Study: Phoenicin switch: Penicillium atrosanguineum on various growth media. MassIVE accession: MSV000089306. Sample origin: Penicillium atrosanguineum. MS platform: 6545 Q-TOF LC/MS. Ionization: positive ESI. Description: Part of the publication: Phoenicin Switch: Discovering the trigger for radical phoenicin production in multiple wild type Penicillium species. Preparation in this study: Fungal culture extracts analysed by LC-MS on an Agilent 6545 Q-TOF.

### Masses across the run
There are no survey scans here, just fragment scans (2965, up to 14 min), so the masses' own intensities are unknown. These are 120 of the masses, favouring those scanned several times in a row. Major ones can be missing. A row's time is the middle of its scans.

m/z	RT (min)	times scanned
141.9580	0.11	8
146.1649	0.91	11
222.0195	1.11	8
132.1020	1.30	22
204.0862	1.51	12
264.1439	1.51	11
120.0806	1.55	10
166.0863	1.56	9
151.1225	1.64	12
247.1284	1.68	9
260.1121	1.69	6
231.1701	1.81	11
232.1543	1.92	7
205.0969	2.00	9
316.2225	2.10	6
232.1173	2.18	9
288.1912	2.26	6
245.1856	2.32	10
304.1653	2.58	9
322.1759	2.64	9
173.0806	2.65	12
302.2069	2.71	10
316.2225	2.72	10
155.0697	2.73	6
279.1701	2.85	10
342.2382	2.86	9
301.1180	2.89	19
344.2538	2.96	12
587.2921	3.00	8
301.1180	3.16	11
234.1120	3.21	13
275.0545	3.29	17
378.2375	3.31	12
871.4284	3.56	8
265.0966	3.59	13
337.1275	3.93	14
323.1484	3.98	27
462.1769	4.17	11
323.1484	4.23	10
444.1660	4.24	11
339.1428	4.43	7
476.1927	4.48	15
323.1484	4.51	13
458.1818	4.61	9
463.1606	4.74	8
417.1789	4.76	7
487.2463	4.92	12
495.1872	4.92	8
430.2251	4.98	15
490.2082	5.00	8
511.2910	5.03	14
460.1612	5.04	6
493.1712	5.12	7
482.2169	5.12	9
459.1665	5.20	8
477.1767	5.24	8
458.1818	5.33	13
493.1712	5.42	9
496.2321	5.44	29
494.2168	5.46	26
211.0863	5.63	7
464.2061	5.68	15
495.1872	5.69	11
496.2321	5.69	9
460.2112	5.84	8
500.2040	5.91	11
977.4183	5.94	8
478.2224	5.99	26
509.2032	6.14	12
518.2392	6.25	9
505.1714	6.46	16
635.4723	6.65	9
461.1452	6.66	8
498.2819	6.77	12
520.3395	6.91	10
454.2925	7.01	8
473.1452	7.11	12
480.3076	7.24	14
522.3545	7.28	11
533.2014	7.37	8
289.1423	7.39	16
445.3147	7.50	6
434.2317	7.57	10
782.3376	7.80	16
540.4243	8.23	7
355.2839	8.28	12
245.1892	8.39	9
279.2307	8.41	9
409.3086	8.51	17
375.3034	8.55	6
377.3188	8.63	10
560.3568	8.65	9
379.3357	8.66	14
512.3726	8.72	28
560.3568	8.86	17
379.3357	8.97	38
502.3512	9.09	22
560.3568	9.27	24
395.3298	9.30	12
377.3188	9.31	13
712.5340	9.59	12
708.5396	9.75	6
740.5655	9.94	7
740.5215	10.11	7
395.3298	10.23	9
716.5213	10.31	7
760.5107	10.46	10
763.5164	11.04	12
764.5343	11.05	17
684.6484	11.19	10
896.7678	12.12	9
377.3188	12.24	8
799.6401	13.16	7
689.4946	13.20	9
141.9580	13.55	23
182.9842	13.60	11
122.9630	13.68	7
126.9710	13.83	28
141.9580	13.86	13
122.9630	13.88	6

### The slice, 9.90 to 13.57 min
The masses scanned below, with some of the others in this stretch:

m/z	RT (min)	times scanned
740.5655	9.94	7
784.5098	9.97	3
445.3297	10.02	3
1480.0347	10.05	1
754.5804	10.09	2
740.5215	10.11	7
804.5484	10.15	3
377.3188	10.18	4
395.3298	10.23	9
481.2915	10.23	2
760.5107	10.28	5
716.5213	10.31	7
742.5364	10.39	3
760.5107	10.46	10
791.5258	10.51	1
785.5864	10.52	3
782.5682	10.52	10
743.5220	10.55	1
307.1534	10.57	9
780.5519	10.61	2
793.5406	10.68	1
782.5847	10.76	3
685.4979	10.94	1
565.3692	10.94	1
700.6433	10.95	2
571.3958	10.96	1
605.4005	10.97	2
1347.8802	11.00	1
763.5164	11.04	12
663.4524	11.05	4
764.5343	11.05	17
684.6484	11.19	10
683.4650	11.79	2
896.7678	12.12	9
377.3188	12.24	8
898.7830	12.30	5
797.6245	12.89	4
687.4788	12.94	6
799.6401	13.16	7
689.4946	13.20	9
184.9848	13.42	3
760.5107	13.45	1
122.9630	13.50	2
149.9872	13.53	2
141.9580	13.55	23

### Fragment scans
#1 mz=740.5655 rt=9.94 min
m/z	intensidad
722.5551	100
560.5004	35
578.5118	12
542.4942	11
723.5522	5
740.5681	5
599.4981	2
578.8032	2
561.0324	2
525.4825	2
C42H78NO9+; most likely C42H77NO9 as [M+H]+. No structure assigned.
Assigned peaks:
m/z 740.5681 C42H78NO9+ precursor
m/z 722.5551 C42H76NO8+ (H2O lost)
m/z 578.5118 C36H68NO4+ (C6H10O5 lost)
m/z 542.4942 C36H64NO2+ (C6H14O7 lost)

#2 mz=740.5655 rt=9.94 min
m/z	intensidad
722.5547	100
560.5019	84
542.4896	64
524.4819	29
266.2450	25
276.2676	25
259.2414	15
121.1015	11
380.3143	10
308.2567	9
Likely the lipid HexCer 36:3;O3 (C42H77NO9, [M+H]+).
Assigned peaks:
m/z 722.5547 C42H76NO8+ (H2O lost)
m/z 560.5019 C36H66NO3+ (C6H12O6 lost)
m/z 380.3143 C23H42NO3+
m/z 308.2567 C19H34NO2+
m/z 276.2676 C19H34N+
m/z 259.2414 C19H31+
m/z 121.1015 C9H13+

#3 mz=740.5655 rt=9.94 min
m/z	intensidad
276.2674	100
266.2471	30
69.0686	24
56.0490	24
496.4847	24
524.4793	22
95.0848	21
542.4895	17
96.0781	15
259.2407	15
Tentatively the lipid HexCer 36:3;O3 (C42H77NO9, [M+H]+).
Assigned peaks:
m/z 276.2674 C19H34N+
m/z 266.2471 C17H32NO+
m/z 259.2407 C19H31+
m/z 95.0848 C7H11+
m/z 56.0490 C3H6N+

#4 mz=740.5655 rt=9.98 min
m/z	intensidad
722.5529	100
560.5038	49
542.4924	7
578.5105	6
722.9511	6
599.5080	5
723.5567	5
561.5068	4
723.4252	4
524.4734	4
C42H78NO9+; most likely C42H77NO9 as [M+H]+. No structure assigned.
Assigned peaks:
m/z 722.5529 C42H76NO8+ (H2O lost)
m/z 560.5038 C36H66NO3+ (C6H12O6 lost)
m/z 542.4924 C36H64NO2+ (C6H14O7 lost)

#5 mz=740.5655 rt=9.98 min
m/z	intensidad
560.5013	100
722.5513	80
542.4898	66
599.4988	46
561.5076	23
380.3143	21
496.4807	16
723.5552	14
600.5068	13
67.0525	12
Ion formula C42H78NO9+; adduct and structure open. This scan alone may not settle the call.

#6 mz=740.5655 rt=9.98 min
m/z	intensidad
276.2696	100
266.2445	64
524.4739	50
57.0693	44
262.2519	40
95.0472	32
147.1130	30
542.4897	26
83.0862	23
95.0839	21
Best ion formula, uncertain: C42H78NO9+.

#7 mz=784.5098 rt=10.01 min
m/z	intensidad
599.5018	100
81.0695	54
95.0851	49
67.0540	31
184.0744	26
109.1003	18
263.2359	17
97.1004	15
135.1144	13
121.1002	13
phosphatidylserine; PS 36:4; C42H74NO10P; [M+H]+.
Assigned peaks:
m/z 599.5018 C39H67O4+ (C3H8NO6P lost)
m/z 263.2359 C18H31O+
m/z 121.1002 C9H13+
m/z 109.1003 C8H13+
m/z 97.1004 C7H13+
m/z 95.0851 C7H11+
m/z 81.0695 C6H9+
m/z 67.0540 C5H7+

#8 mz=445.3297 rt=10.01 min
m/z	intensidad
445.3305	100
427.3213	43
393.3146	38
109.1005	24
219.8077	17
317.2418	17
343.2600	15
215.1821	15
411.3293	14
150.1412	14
Best ion formula, uncertain: C28H45O4+.

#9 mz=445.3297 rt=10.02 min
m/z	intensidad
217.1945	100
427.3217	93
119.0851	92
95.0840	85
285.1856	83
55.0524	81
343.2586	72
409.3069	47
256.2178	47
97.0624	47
Ion formula C28H45O4+; adduct and structure open.

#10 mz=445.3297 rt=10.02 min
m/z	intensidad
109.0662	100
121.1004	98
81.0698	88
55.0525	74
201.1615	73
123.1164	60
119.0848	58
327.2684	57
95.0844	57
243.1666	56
Best ion formula, uncertain: C28H45O4+.
Assigned peaks:
m/z 327.2684 C23H35O+ (C5H10O3 lost)
m/z 123.1164 C9H15+
m/z 121.1004 C9H13+
m/z 119.0848 C9H11+
m/z 81.0698 C6H9+

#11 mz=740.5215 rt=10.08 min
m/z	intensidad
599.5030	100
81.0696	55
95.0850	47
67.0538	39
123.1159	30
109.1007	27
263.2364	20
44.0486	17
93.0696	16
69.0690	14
[M+H]+ of PE 36:4, C41H74NO8P (rule-based lipid annotation).
Assigned peaks:
m/z 599.5030 C39H67O4+ (C2H8NO4P lost)
m/z 263.2364 C18H31O+
m/z 123.1159 C9H15+
m/z 109.1007 C8H13+
m/z 95.0850 C7H11+
m/z 93.0696 C7H9+
m/z 81.0696 C6H9+
m/z 69.0690 C5H9+
m/z 67.0538 C5H7+
m/z 44.0486 C2H6N+

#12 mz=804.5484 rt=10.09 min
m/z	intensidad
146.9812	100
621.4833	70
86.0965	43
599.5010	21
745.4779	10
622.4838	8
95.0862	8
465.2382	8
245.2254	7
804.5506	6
C44H80NNaO8P+; most likely C44H80NO8P as [M+Na]+. No structure assigned.
Assigned peaks:
m/z 804.5506 C44H80NNaO8P+ precursor
m/z 745.4779 C41H71NaO8P+ (C3H9N lost)
m/z 245.2254 C18H29+
m/z 146.9812 C2H5NaO4P+
m/z 95.0862 C7H11+
m/z 86.0965 C5H12N+

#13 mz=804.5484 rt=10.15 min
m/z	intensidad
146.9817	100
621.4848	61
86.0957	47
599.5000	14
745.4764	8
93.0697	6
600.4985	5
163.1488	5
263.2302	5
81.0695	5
Tentatively the lipid PC 36:4 (C44H80NO8P, [M+Na]+).
Assigned peaks:
m/z 745.4764 C41H71NaO8P+ (C3H9N lost)
m/z 600.4985 C38H66NO4+
m/z 163.1488 C12H19+
m/z 146.9817 C2H5NaO4P+
m/z 93.0697 C7H9+
m/z 86.0957 C5H12N+
m/z 81.0695 C6H9+

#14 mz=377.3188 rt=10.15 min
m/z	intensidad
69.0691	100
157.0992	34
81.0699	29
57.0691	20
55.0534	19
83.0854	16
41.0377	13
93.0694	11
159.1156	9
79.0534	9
C28H41+; most likely C28H44O2 as [M+H-2H2O]+. No structure assigned. Class: Steroids and steroid derivatives. This scan alone may not settle the call.
Assigned peaks:
m/z 93.0694 C7H9+
m/z 83.0854 C6H11+
m/z 81.0699 C6H9+
m/z 79.0534 C6H7+
m/z 69.0691 C5H9+
m/z 57.0691 C4H9+
m/z 55.0534 C4H7+
m/z 41.0377 C3H5+
Candidates for C28H44O2 [M+H-2H2O]+, with the chance of each:
5,6-Epoxyergosterol, CC(C)C(C)C=CC(C)C1CCC2C3=CC4OC45CC(O)CCC5(C)C3CCC21C: 19%
CC(C)C(C)C=CC(C)C1CCC2C3=CCC4(O)CC(O)CCC4(C)C3=CCC21C (in silico): 4%
CC(C)C(C)C=CC(C)C1CCC2C3=CC(O)C4=CC(O)CCC4(C)C3CCC21C (in silico): 4%
something else: 73%

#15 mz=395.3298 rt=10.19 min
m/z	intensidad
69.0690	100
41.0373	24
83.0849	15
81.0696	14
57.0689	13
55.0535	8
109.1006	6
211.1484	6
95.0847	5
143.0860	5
Comes out with scan 14, and the two masses fit one molecule, C28H44O2, as [M+H-2H2O]+ there and [M+H-H2O]+ here. That would make the ion C28H43O+.
Assigned peaks:
m/z 211.1484 C16H19+ (C12H24O lost)
m/z 143.0860 C11H11+
m/z 109.1006 C8H13+
m/z 95.0847 C7H11+
m/z 83.0849 C6H11+
m/z 81.0696 C6H9+
m/z 69.0690 C5H9+
m/z 57.0689 C4H9+
m/z 55.0535 C4H7+

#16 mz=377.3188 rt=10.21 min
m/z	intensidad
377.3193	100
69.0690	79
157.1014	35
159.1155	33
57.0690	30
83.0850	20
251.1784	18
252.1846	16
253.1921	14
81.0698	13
C28H41+; most likely C28H44O2 as [M+H-2H2O]+. No structure assigned. This scan alone may not settle the call.
Assigned peaks:
m/z 377.3193 C28H41+ precursor
m/z 251.1784 C19H23+ (C9H18 lost)
m/z 157.1014 C12H13+
m/z 83.0850 C6H11+
m/z 81.0698 C6H9+
m/z 69.0690 C5H9+
m/z 57.0690 C4H9+
Candidates for C28H44O2 [M+H-2H2O]+, with the chance of each:
5,6-Epoxyergosterol, CC(C)C(C)C=CC(C)C1CCC2C3=CC4OC45CC(O)CCC5(C)C3CCC21C: 19%
CC(C)C(C)C=CC(C)C1CCC2C3=CCC4(O)CC(O)CCC4(C)C3=CCC21C (in silico): 4%
CC(C)C(C)C=CC(C)C1CCC2C3=CC(O)C4=CC(O)CCC4(C)C3CCC21C (in silico): 4%
something else: 73%

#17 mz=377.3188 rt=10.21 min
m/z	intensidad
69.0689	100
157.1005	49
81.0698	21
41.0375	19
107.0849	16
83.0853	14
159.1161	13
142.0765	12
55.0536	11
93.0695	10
C28H41+; most likely C28H44O2 as [M+H-2H2O]+. No structure assigned. This scan alone may not settle the call.
Assigned peaks:
m/z 159.1161 C12H15+
m/z 157.1005 C12H13+
m/z 142.0765 C11H10+•
m/z 107.0849 C8H11+
m/z 93.0695 C7H9+
m/z 83.0853 C6H11+
m/z 81.0698 C6H9+
m/z 69.0689 C5H9+
m/z 55.0536 C4H7+
Candidates for C28H44O2 [M+H-2H2O]+, with the chance of each:
5,6-Epoxyergosterol, CC(C)C(C)C=CC(C)C1CCC2C3=CC4OC45CC(O)CCC5(C)C3CCC21C: 19%
CC(C)C(C)C=CC(C)C1CCC2C3=CCC4(O)CC(O)CCC4(C)C3=CCC21C (in silico): 4%
CC(C)C(C)C=CC(C)C1CCC2C3=CC(O)C4=CC(O)CCC4(C)C3CCC21C (in silico): 4%
something else: 73%

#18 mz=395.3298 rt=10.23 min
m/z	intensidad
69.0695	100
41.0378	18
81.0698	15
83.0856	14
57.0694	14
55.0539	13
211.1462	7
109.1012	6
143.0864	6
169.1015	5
Comes out with scan 14, and together they fit one molecule, C28H44O2, as [M+H-2H2O]+ there and [M+H-H2O]+ here. The ion is then C28H43O+.
Assigned peaks:
m/z 169.1015 C13H13+
m/z 109.1012 C8H13+
m/z 83.0856 C6H11+
m/z 81.0698 C6H9+
m/z 69.0695 C5H9+
m/z 57.0694 C4H9+
m/z 55.0539 C4H7+
m/z 41.0378 C3H5+

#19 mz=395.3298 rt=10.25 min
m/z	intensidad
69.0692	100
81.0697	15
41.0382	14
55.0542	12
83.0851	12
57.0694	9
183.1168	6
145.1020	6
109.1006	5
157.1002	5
Comes out with scan 14, and together they fit one molecule, C28H44O2, as [M+H-2H2O]+ there and [M+H-H2O]+ here. That would make the ion C28H43O+.
Assigned peaks:
m/z 183.1168 C14H15+
m/z 157.1002 C12H13+
m/z 109.1006 C8H13+
m/z 83.0851 C6H11+
m/z 81.0697 C6H9+
m/z 69.0692 C5H9+
m/z 57.0694 C4H9+
m/z 55.0542 C4H7+
m/z 41.0382 C3H5+

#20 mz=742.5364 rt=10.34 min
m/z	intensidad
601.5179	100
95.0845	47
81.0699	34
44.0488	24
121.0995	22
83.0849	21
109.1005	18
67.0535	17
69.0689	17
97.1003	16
[M+H]+ of PE 36:3, C41H76NO8P (rule-based lipid annotation).
Assigned peaks:
m/z 601.5179 C39H69O4+ (C2H8NO4P lost)
m/z 109.1005 C8H13+
m/z 97.1003 C7H13+
m/z 95.0845 C7H11+
m/z 83.0849 C6H11+
m/z 81.0699 C6H9+
m/z 69.0689 C5H9+
m/z 67.0535 C5H7+
m/z 44.0488 C2H6N+

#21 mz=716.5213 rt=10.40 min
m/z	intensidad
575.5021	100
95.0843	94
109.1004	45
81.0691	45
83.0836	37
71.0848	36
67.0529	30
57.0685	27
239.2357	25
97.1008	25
Ion formula C39H75NO8P+; adduct and structure open. Class: Glycerophospholipids.
Assigned peaks:
m/z 575.5021 C37H67O4+ (C2H8NO4P lost)
m/z 239.2357 C16H31O+
m/z 109.1004 C8H13+
m/z 97.1008 C7H13+
m/z 81.0691 C6H9+
m/z 71.0848 C5H11+

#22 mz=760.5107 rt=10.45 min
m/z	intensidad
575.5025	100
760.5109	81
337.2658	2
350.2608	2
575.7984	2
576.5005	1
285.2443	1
phosphatidylserine; PS 34:2; C40H74NO10P; [M+H]+.
Assigned peaks:
m/z 760.5109 C40H75NO10P+ precursor
m/z 575.5025 C37H67O4+ (C3H8NO6P lost)

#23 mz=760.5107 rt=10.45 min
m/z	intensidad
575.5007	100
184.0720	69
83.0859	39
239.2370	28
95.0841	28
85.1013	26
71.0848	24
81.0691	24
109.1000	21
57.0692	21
phosphatidylserine; PS 34:2; C40H74NO10P; [M+H]+.
Assigned peaks:
m/z 575.5007 C37H67O4+ (C3H8NO6P lost)
m/z 239.2370 C16H31O+
m/z 109.1000 C8H13+
m/z 85.1013 C6H13+
m/z 83.0859 C6H11+
m/z 81.0691 C6H9+
m/z 71.0848 C5H11+
m/z 57.0692 C4H9+

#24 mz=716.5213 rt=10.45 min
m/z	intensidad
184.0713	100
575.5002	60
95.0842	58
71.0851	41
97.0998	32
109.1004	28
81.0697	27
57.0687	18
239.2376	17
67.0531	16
Ion formula C39H75NO8P+; adduct and structure open.

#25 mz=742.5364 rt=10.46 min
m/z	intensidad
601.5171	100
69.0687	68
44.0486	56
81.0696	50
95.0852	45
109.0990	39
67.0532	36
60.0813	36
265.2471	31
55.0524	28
Ion formula C41H77NO8P+; adduct and structure open. This scan alone may not settle the call.
Assigned peaks:
m/z 601.5171 C39H69O4+ (C2H8NO4P lost)
m/z 95.0852 C7H11+
m/z 81.0696 C6H9+
m/z 67.0532 C5H7+
m/z 60.0813 C3H10N+
m/z 44.0486 C2H6N+

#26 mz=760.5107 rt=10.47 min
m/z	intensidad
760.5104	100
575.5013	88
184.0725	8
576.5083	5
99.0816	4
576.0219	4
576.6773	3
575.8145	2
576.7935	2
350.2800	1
Lipid: PS 34:2 (C40H74NO10P, [M+H]+). Only the total of carbons and double bonds is known.
Assigned peaks:
m/z 760.5104 C40H75NO10P+ precursor
m/z 576.5083 C33H71NO4P+ (C7H4O6 lost)
m/z 575.5013 C37H67O4+ (C3H8NO6P lost)

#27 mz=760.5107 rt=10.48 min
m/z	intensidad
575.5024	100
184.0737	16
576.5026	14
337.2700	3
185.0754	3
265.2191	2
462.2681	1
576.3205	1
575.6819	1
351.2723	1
Lipid: PS 34:2 (C40H74NO10P, [M+H]+).
Assigned peaks:
m/z 575.5024 C37H67O4+ (C3H8NO6P lost)

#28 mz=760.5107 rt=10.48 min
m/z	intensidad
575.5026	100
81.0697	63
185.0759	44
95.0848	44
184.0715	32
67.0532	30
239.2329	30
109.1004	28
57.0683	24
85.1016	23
PS 34:2, C40H74NO10P, [M+H]+; phosphatidylserine by its class-specific fragments.
Assigned peaks:
m/z 575.5026 C37H67O4+ (C3H8NO6P lost)
m/z 109.1004 C8H13+
m/z 95.0848 C7H11+
m/z 85.1016 C6H13+
m/z 81.0697 C6H9+
m/z 67.0532 C5H7+

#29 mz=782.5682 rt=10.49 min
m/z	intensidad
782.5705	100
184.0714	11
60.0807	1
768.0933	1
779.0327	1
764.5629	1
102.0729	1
Best ion formula, uncertain: C44H81NO8P+.

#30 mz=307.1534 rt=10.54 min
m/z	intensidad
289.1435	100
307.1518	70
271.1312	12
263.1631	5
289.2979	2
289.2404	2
C17H23O5+; most likely C17H22O5 as [M+H]+. No structure assigned.
Assigned peaks:
m/z 307.1518 C17H23O5+ precursor
m/z 289.1435 C17H21O4+ (H2O lost)
m/z 271.1312 C17H19O3+ (2 H2O lost)
m/z 263.1631 C16H23O3+ (CO2 lost)
Candidates for C17H22O5 [M+H]+, with the chance of each:
5-Oxolasiodiplodin, COc1cc(O)cc2c1C(=O)OC(C)CC(=O)CCCCC2: 10%
something else: 90%

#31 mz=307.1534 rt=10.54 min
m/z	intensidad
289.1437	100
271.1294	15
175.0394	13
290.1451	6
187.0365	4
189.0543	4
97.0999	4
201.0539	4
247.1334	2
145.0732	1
C17H23O5+; most likely C17H22O5 as [M+H]+. No structure assigned.
Assigned peaks:
m/z 289.1437 C17H21O4+ (H2O lost)
m/z 175.0394 C10H7O3+ (C7H16O2 lost)

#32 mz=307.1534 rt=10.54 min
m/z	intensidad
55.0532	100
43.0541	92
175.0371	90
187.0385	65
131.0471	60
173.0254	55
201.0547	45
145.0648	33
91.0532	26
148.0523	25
Ion formula C17H23O5+; adduct and structure open. This scan alone may not settle the call.
Assigned peaks:
m/z 148.0523 C9H8O2+•
m/z 145.0648 C10H9O+ (C7H14O4 lost)
m/z 91.0532 C7H7+
m/z 55.0532 C4H7+
m/z 43.0541 C3H7+

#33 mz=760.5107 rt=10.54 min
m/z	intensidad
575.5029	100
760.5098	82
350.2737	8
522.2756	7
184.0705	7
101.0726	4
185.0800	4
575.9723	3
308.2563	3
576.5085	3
Lipid: PS 34:2 (C40H74NO10P, [M+H]+).
Assigned peaks:
m/z 760.5098 C40H75NO10P+ precursor
m/z 575.5029 C37H67O4+ (C3H8NO6P lost)

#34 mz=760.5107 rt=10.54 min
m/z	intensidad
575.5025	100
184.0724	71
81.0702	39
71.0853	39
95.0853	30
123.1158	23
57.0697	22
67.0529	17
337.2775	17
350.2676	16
[M+H]+ of PS 34:2, C40H74NO10P (rule-based lipid annotation).
Assigned peaks:
m/z 575.5025 C37H67O4+ (C3H8NO6P lost)
m/z 350.2676 C21H36NO3+
m/z 123.1158 C9H15+
m/z 95.0853 C7H11+
m/z 81.0702 C6H9+
m/z 71.0853 C5H11+
m/z 57.0697 C4H9+

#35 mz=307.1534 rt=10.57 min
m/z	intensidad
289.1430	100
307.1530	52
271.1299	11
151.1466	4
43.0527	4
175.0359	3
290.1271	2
Ion formula C17H23O5+; adduct and structure open. This scan alone may not settle the call.
Assigned peaks:
m/z 307.1530 C17H23O5+ precursor
m/z 289.1430 C17H21O4+ (H2O lost)

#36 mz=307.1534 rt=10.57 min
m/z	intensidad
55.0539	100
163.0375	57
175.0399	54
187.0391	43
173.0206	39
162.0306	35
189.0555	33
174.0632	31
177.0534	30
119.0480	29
Ion formula C17H23O5+; adduct and structure open. This scan alone may not settle the call.

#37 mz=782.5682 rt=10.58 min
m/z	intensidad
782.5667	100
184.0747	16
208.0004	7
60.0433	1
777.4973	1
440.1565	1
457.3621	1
C44H81NO8P+; most likely C44H80NO8P as [M+H]+. No structure assigned. Class: Glycerophospholipids.
Assigned peaks:
m/z 782.5667 C44H81NO8P+ precursor
m/z 208.0004 C5H7NO6P+
m/z 184.0747 C12H10NO+

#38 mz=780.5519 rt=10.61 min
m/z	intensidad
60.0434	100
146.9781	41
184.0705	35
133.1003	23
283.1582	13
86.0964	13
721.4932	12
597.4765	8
C44H79NO8P+; most likely C44H78NO8P as [M+H]+. No structure assigned.
Assigned peaks:
m/z 133.1003 C10H13+
m/z 86.0964 C5H12N+
m/z 60.0434 C2H6NO+

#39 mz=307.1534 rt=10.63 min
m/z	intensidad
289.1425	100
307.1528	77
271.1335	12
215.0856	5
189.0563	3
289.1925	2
C17H23O5+; most likely C17H22O5 as [M+H]+. No structure assigned.
Assigned peaks:
m/z 307.1528 C17H23O5+ precursor
m/z 289.1425 C17H21O4+ (H2O lost)
m/z 271.1335 C17H19O3+ (2 H2O lost)

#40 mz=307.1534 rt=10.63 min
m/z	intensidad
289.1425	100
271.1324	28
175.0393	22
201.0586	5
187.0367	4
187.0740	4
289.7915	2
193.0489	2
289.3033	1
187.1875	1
C17H23O5+; most likely C17H22O5 as [M+H]+. No structure assigned.
Assigned peaks:
m/z 289.1425 C17H21O4+ (H2O lost)
m/z 271.1324 C17H19O3+ (2 H2O lost)
m/z 175.0393 C10H7O3+ (C7H16O2 lost)

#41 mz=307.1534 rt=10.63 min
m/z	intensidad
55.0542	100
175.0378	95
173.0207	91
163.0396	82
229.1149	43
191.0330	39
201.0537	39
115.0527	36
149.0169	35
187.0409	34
C17H23O5+; most likely C17H22O5 as [M+H]+. No structure assigned.

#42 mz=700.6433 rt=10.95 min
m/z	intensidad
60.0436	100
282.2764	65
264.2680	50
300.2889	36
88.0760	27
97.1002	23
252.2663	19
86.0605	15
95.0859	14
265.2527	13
Tentatively the lipid Cer 42:0;O5 (C42H85NO6, [M+H]+).
Assigned peaks:
m/z 300.2889 C18H38NO2+
m/z 265.2527 C18H33O+
m/z 264.2680 C18H34N+
m/z 97.1002 C7H13+
m/z 95.0859 C7H11+
m/z 88.0760 C4H10NO+
m/z 86.0605 C4H8NO+
m/z 60.0436 C2H6NO+

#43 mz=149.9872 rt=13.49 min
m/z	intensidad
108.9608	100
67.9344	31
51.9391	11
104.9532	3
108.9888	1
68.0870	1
Likely inorganic or metal-containing ion. This scan alone may not settle the call.

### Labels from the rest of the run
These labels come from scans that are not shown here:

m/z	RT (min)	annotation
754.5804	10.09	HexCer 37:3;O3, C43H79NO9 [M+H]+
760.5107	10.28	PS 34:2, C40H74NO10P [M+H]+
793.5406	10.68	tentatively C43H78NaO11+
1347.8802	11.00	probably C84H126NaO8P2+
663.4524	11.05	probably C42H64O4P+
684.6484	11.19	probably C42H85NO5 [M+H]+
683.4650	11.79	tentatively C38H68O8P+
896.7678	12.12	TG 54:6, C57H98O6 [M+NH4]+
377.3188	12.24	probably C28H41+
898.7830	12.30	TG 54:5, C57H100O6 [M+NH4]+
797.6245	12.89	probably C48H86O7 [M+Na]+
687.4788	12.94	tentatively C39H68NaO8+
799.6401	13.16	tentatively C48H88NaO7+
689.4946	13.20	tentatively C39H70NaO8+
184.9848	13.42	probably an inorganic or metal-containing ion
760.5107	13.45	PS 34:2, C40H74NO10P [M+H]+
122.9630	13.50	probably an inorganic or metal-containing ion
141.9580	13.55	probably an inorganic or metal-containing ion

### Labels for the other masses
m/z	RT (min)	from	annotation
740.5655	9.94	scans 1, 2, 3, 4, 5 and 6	likely HexCer 36:3;O3, C42H77NO9 [M+H]+
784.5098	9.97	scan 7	PS 36:4, C42H74NO10P [M+H]+
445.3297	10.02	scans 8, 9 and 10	tentatively C28H45O4+
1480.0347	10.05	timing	probably [2M+H]+ of the molecule that gives 740.5215 (PE 36:4)
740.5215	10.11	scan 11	PE 36:4, C41H74NO8P [M+H]+
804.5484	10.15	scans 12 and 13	tentatively PC 36:4, C44H80NO8P [M+Na]+
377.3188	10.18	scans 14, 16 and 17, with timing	probably [M+H-H2O]+ of the molecule that gives 395.3298 (C28H42O)
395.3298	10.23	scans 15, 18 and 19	probably C28H42O [M+H]+
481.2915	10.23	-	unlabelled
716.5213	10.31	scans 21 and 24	C39H75NO8P+
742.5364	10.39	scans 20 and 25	PE 36:3, C41H76NO8P [M+H]+
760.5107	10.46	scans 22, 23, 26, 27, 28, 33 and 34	PS 34:2, C40H74NO10P [M+H]+
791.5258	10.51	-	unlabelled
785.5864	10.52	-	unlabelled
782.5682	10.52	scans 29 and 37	probably C44H80NO8P [M+H]+
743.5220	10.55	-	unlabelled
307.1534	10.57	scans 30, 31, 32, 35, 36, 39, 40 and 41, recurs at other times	probably C17H22O5 [M+H]+ (perhaps background, or a peak's tail)
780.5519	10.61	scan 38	probably C44H78NO8P [M+H]+
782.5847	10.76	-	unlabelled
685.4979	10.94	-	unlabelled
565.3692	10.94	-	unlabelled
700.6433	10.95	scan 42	tentatively Cer 42:0;O5, C42H85NO6 [M+H]+
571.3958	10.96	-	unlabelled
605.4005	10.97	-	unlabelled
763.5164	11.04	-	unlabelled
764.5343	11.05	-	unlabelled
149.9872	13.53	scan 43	probably an inorganic or metal-containing ion

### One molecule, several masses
- At 10.11 min, 2 masses probably come from one molecule, PE 36:4 (C41H74NO8P): 740.5215 [M+H]+ and 1480.0347 [2M+H]+.
- At 10.23 min, 2 masses probably come from one molecule, C28H42O: 395.3298 [M+H]+ and 377.3188 [M+H-H2O]+.